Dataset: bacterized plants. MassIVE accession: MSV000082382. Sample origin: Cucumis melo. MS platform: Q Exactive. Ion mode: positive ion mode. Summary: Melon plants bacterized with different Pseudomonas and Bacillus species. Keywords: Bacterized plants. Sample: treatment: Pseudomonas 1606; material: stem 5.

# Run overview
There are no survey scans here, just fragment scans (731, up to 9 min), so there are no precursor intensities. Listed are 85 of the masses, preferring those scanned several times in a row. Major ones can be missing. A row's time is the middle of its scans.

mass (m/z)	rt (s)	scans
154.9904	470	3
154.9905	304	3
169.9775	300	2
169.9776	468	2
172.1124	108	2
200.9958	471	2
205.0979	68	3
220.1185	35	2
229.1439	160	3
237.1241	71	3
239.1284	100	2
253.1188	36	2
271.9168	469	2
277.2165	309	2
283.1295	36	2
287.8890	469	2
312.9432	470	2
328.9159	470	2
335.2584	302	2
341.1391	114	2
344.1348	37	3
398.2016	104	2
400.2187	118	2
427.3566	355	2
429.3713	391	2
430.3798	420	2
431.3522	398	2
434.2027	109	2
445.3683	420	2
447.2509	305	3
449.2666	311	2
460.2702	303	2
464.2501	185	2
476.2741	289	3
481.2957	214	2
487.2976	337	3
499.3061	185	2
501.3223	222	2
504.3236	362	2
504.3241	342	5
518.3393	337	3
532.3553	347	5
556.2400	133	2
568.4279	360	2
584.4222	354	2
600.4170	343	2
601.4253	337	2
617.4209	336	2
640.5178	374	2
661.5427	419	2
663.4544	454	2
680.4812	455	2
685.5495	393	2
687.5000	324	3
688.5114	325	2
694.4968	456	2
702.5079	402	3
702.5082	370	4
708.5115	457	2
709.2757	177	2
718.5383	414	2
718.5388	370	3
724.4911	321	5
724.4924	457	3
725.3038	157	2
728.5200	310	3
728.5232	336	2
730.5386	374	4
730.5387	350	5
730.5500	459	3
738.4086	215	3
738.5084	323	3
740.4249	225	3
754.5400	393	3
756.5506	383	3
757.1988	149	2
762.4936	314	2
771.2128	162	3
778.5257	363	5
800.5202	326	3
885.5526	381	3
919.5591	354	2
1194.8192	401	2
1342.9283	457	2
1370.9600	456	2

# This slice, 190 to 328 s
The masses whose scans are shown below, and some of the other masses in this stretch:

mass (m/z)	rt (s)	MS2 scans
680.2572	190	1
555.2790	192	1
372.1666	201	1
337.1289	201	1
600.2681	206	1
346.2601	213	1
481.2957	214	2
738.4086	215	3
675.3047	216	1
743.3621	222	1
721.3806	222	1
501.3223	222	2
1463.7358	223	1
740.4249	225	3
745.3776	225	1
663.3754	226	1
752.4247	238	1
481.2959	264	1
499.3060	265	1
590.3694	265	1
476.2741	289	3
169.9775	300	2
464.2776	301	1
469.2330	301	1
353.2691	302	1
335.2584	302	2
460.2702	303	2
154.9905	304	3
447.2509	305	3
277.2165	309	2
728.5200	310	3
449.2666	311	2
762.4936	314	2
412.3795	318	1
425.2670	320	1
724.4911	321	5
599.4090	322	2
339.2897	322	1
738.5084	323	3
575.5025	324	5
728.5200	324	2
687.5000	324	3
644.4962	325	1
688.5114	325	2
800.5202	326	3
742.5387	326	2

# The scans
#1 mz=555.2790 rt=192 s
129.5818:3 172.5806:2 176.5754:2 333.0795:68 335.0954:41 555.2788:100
Best ion formula, uncertain: C26H44NaO11+. Estimated probability 0.78. Likely class: Prenol lipids.
Assigned peaks: 555.2788: C26H44NaO11+ (precursor); 335.0954: C11H20NaO10+; 333.0795: C11H18NaO10+

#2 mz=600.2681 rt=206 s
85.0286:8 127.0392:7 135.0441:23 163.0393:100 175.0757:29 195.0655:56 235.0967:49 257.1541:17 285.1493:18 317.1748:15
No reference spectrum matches. Formula candidates: C28H42NO13+ 0.28. Low-mass fragments fit 127.0392 C6H7O3+, 85.0286 C4H5O2+.

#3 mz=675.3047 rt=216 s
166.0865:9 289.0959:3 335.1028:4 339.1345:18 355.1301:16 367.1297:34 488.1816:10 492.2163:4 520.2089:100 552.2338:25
Ion C36H43N4O9+, likely [M+H]+ of C36H42N4O9; structure open. Estimated probability 0.86. Likely class: Tetrapyrroles and derivatives.
Assigned peaks: 552.2338: C29H34N3O8+; 520.2089: C28H30N3O7+; 488.1816: C27H26N3O6+; 367.1297: C20H19N2O5+; 355.1301: C19H19N2O5+; 339.1345: C19H19N2O4+; 166.0865: C9H12NO2+

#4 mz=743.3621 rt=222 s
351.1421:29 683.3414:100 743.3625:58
Likely Cucurbitacin B 2-O-beta-D-glucoside, CC(=O)OC(C)(C)C=CC(=O)C(C)(O)C1C(O)CC2(C)C3CC=C4C(CC(OC5OC(CO)C(O)C(O)C5O)C(=O)C4(C)C)C3(C)C(=O)CC12C or a close isomer (C38H56O13, [M+Na]+). Estimated probability 0.87. Likely class: Steroids and steroid derivatives.
Assigned peaks: 743.3625: C38H56NaO13+ (precursor); 683.3414: C36H52NaO11+ (loss of C2H4O2); 351.1421: C16H24NaO7+
Possible structures for C38H56O13 [M+Na]+ (probability): Cucurbitacin B 2-O-beta-D-glucoside, CC(=O)OC(C)(C)C=CC(=O)C(C)(O)C1C(O)CC2(C)C3CC=C4C(CC(OC5OC(CO)C(O)C(O)C5O)C(=O)C4(C)C)C3(C)C(=O)CC12C (49%); CC(=O)OC(C)(C)C=CC(=O)C(C)(O)C1C(OC2OC(CO)C(O)C(O)C2O)CC2(C)C3CC=C4C(CC(O)C(=O)C4(C)C)C3(C)C(=O)CC12C (5%); CC(=O)OC(C)(C)C=CC(=O)C(C)(O)C1C(O)CC2(C)C3CC=C4C(CC5OC6OC(CO)C(O)C(O)C6OC5(O)C4(C)C)C3(C)C(=O)CC12C (5%); none of these (41%)

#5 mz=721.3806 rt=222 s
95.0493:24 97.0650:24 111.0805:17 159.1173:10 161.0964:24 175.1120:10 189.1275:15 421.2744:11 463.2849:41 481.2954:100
Appears at about the same time as scan 4, and the two masses fit one molecule, C38H56O13, as [M+Na]+ there and [M+H]+ here. [M+H]+, C38H56O13, CC(=O)OC(C)(C)C=CC(=O)C(C)(O)C1C(O)CC2(C)C3CC=C4C(CC(OC5OC(CO)C(O)C(O)C5O)C(=O)C4(C)C)C3(C)C(=O)CC12C, Cucurbitacin B 2-O-beta-D-glucoside [level 2] A positional isomer or stereoisomer could give the same spectrum. Class: Lipids and lipid-like molecules / Steroids and steroid derivatives.
Assigned peaks: 481.2954: C30H41O5+; 463.2849: C30H39O4+; 421.2744: C28H37O3+; 189.1275: C13H17O+; 175.1120: C12H15O+; 161.0964: C11H13O+; 159.1173: C12H15+; 111.0805: C7H11O+; 97.0650: C6H9O+; 95.0493: C6H7O+

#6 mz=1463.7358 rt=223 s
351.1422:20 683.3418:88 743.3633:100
Comes out with scan 4, and the two masses fit one molecule, C38H56O13, as [M+Na]+ there and [2M+Na]+ here. That would make the ion C76H112NaO26+.

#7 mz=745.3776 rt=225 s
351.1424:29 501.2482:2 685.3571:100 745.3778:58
[M+Na]+ of C38H58O13; a weak lead is Arvenin II, CC(=O)OC(C)(C)CCC(=O)C(C)(O)C1C(O)CC2(C)C3CC=C4C(CC(OC5OC(CO)C(O)C(O)C5O)C(=O)C4(C)C)C3(C)C(=O)CC12C or something close to it. Estimated probability 0.70. Likely class: Steroids and steroid derivatives.
Assigned peaks: 745.3778: C38H58NaO13+ (precursor); 685.3571: C36H54NaO11+ (loss of C2H4O2); 351.1424: C16H24NaO7+

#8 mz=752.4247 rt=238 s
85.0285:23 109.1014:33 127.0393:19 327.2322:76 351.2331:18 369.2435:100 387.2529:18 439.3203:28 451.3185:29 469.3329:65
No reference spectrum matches. Formula candidates: C39H62NO13+ 0.18. Low-mass fragments fit 127.0393 C6H7O3+, 109.1014 C8H13+, 85.0285 C4H5O2+.

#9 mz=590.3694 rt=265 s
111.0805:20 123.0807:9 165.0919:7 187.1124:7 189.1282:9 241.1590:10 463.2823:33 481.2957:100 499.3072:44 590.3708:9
[M+NH4]+ of C33H48O8; best candidate, uncertain: CCC(=O)OC(C)(C)C=CC(=O)C(C)(O)C1C(O)CC2(C)C3CC=C4C(CC(O)C(=O)C4(C)C)C3(C)C(=O)CC12C. Estimated probability 0.59. Likely class: Steroids and steroid derivatives.
Assigned peaks: 590.3708: C33H52NO8+ (precursor); 499.3072: C30H43O6+ (loss of C3H9NO2); 481.2957: C30H41O5+; 241.1590: C17H21O+; 189.1282: C13H17O+; 187.1124: C13H15O+; 165.0919: C10H13O2+; 123.0807: C8H11O+; 111.0805: C7H11O+
Possible structures for C33H48O8 [M+NH4]+ (probability): CCC(=O)OC(C)(C)C=CC(=O)C(C)(O)C1C(O)CC2(C)C3CC=C4C(CC(O)C(=O)C4(C)C)C3(C)C(=O)CC12C (59%); none of these (41%)

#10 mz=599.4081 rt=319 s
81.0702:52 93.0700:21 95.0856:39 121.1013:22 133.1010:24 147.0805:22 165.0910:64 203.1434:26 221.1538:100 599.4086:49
Best ion formula, uncertain: C40H55O4+. Estimated probability 0.81.
Assigned peaks: 599.4086: C40H55O4+ (precursor); 221.1538: C14H21O2+; 203.1434: C14H19O+; 165.0910: C10H13O2+; 147.0805: C10H11O+; 133.1010: C10H13+; 121.1013: C9H13+; 95.0856: C7H11+; 93.0700: C7H9+; 81.0702: C6H9+

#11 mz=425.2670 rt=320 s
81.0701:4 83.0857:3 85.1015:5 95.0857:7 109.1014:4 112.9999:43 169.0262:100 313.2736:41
[M+H]+ of C20H41O7P; a weak lead is CCCCCCCCCCCCCCCC(=O)OCC(O)COP(=O)(O)OC or something close to it. Estimated probability 0.62. Likely class: Glycerophospholipids.
Assigned peaks: 313.2736: C19H37O3+; 169.0262: C4H10O5P+; 112.9999: CH6O4P+; 109.1014: C8H13+; 95.0857: C7H11+; 85.1015: C6H13+

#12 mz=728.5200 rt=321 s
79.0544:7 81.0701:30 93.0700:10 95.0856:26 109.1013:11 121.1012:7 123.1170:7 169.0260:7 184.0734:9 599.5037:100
Best ion formula, uncertain: C40H75NO8P+. Estimated probability 0.85. Likely class: Glycerophospholipids.
Assigned peaks: 599.5037: C39H67O4+; 184.0734: C5H15NO4P+; 169.0260: C4H10O5P+; 123.1170: C9H15+; 121.1012: C9H13+; 109.1013: C8H13+; 95.0856: C7H11+; 93.0700: C7H9+; 81.0701: C6H9+; 79.0544: C6H7+

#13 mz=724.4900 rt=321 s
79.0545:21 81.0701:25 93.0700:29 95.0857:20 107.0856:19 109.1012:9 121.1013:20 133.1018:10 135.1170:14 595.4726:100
Best ion formula, uncertain: C40H71NO8P+. Estimated probability 0.86.
Assigned peaks: 135.1170: C10H15+; 133.1018: C10H13+; 121.1013: C9H13+; 109.1012: C8H13+; 107.0856: C8H11+; 95.0857: C7H11+; 93.0700: C7H9+; 81.0701: C6H9+; 79.0545: C6H7+

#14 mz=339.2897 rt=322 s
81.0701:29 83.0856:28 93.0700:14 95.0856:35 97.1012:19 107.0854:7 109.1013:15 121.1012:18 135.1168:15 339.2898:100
Ion C21H39O3+, likely [M+H-H2O]+ of C21H40O4; structure open. Estimated probability 0.87. Likely class: Glycerolipids.
Assigned peaks: 339.2898: C21H39O3+ (precursor); 135.1168: C10H15+; 121.1012: C9H13+; 109.1013: C8H13+; 107.0854: C8H11+; 97.1012: C7H13+; 95.0856: C7H11+; 93.0700: C7H9+; 83.0856: C6H11+; 81.0701: C6H9+

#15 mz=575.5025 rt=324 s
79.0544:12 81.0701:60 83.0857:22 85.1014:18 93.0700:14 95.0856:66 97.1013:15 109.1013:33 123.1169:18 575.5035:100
Best ion formula, uncertain: C37H67O4+. The call may need more than this one scan. Estimated probability 0.73.
Assigned peaks: 575.5035: C37H67O4+ (precursor); 123.1169: C9H15+; 109.1013: C8H13+; 97.1013: C7H13+; 95.0856: C7H11+; 93.0700: C7H9+; 85.1014: C6H13+; 83.0857: C6H11+; 81.0701: C6H9+; 79.0544: C6H7+

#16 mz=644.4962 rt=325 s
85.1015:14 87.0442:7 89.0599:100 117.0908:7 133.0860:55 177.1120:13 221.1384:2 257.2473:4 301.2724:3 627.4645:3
[M+NH4]+ of C32H66O11; a weak lead is CCCCCCCCCCCCOCCOCCOCCOCCOCCOCCOCCOCCOCCOCCO or something close to it. Estimated probability 0.67. Likely class: Organooxygen compounds.
Assigned peaks: 177.1120: C8H17O4+; 133.0860: C6H13O3+; 117.0908: C6H13O2+; 89.0599: C4H9O2+; 87.0442: C4H7O2+; 85.1015: C6H13+

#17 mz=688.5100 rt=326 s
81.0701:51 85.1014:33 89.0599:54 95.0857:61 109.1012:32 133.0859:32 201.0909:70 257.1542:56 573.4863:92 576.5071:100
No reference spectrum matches. Formula: undetermined. Low-mass fragments fit 133.0859 C6H13O3+, 109.1012 C8H13+, 95.0857 C7H11+, 89.0599 C4H9O2+, 85.1014 C6H13+, 81.0701 C6H9+. Often a marker: 133.0859 (polyethylene glycol unit), 89.0599 (polyethylene glycol unit); isomers are possible.

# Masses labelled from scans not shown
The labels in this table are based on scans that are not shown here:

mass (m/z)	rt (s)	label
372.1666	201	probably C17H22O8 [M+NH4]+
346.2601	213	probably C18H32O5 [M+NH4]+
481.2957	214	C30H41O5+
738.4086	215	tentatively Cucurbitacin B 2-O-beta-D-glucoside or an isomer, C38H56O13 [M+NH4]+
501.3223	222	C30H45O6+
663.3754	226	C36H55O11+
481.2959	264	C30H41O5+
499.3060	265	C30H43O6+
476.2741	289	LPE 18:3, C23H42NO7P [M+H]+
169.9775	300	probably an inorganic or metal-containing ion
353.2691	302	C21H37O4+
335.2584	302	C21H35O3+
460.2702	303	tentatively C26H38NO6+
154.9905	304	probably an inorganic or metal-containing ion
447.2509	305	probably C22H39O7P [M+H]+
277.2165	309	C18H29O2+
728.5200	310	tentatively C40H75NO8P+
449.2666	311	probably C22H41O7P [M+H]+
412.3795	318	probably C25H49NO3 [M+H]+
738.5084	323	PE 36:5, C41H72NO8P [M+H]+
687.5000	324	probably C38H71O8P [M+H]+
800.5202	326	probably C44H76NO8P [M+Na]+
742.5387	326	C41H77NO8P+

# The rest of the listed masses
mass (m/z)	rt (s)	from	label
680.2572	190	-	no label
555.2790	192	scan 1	tentatively C26H44NaO11+
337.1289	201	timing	probably [M+H-H2O]+ of the molecule that gives 372.1666 (C17H22O8)
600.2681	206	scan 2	no label
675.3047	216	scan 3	probably C36H42N4O9 [M+H]+
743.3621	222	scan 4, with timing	probably [M+Na]+ of the molecule that gives 721.3806 (putatively Cucurbitacin B 2-O-beta-D-glucoside or an isomer)
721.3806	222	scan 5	putatively Cucurbitacin B 2-O-beta-D-glucoside or an isomer, C38H56O13 [M+H]+
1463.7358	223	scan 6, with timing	probably [2M+Na]+ of the molecule that gives 721.3806 (putatively Cucurbitacin B 2-O-beta-D-glucoside or an isomer)
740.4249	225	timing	probably [M+NH4]+ of the molecule that gives 745.3776 (tentatively Arvenin II or an isomer)
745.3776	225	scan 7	tentatively Arvenin II or an isomer, C38H58O13 [M+Na]+
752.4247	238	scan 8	no label
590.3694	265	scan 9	tentatively CCC(=O)OC(C)(C)C=CC(=O)C(C)(O)C1C(O)CC2(C)C3CC=C4C(CC(O)C(=O)C4(C)C)C3(C)C(=O)CC12C, C33H48O8 [M+NH4]+
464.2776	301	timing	probably [M+NH4]+ of the molecule that gives 447.2509 (C22H39O7P)
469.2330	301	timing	probably [M+Na]+ of the molecule that gives 447.2509 (C22H39O7P)
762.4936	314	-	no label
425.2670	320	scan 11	tentatively CCCCCCCCCCCCCCCC(=O)OCC(O)COP(=O)(O)OC or an isomer, C20H41O7P [M+H]+
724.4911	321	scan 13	tentatively C40H71NO8P+
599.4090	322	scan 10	tentatively C40H55O4+
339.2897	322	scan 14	probably C21H40O4 [M+H-H2O]+
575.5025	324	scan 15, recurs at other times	tentatively C37H67O4+ (perhaps background, or a peak's tail)
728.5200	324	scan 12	tentatively C40H75NO8P+
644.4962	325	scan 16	tentatively CCCCCCCCCCCCOCCOCCOCCOCCOCCOCCOCCOCCOCCOCCO or an isomer, C32H66O11 [M+NH4]+, usually a lab contaminant
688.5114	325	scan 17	no label

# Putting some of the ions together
- At 201 s, 2 masses probably come from one molecule, C17H22O8: 372.1666 [M+NH4]+ and 337.1289 [M+H-H2O]+.
- At 222 s, 3 masses probably come from one molecule, putatively Cucurbitacin B 2-O-beta-D-glucoside or an isomer (C38H56O13): 721.3806 [M+H]+, 743.3621 [M+Na]+ and 1463.7358 [2M+Na]+.
- At 225 s, 2 masses probably come from one molecule, tentatively Arvenin II or an isomer (C38H58O13): 745.3776 [M+Na]+ and 740.4249 [M+NH4]+.
- At 305 s, 3 masses probably come from one molecule, C22H39O7P: 447.2509 [M+H]+, 469.2330 [M+Na]+ and 464.2776 [M+NH4]+.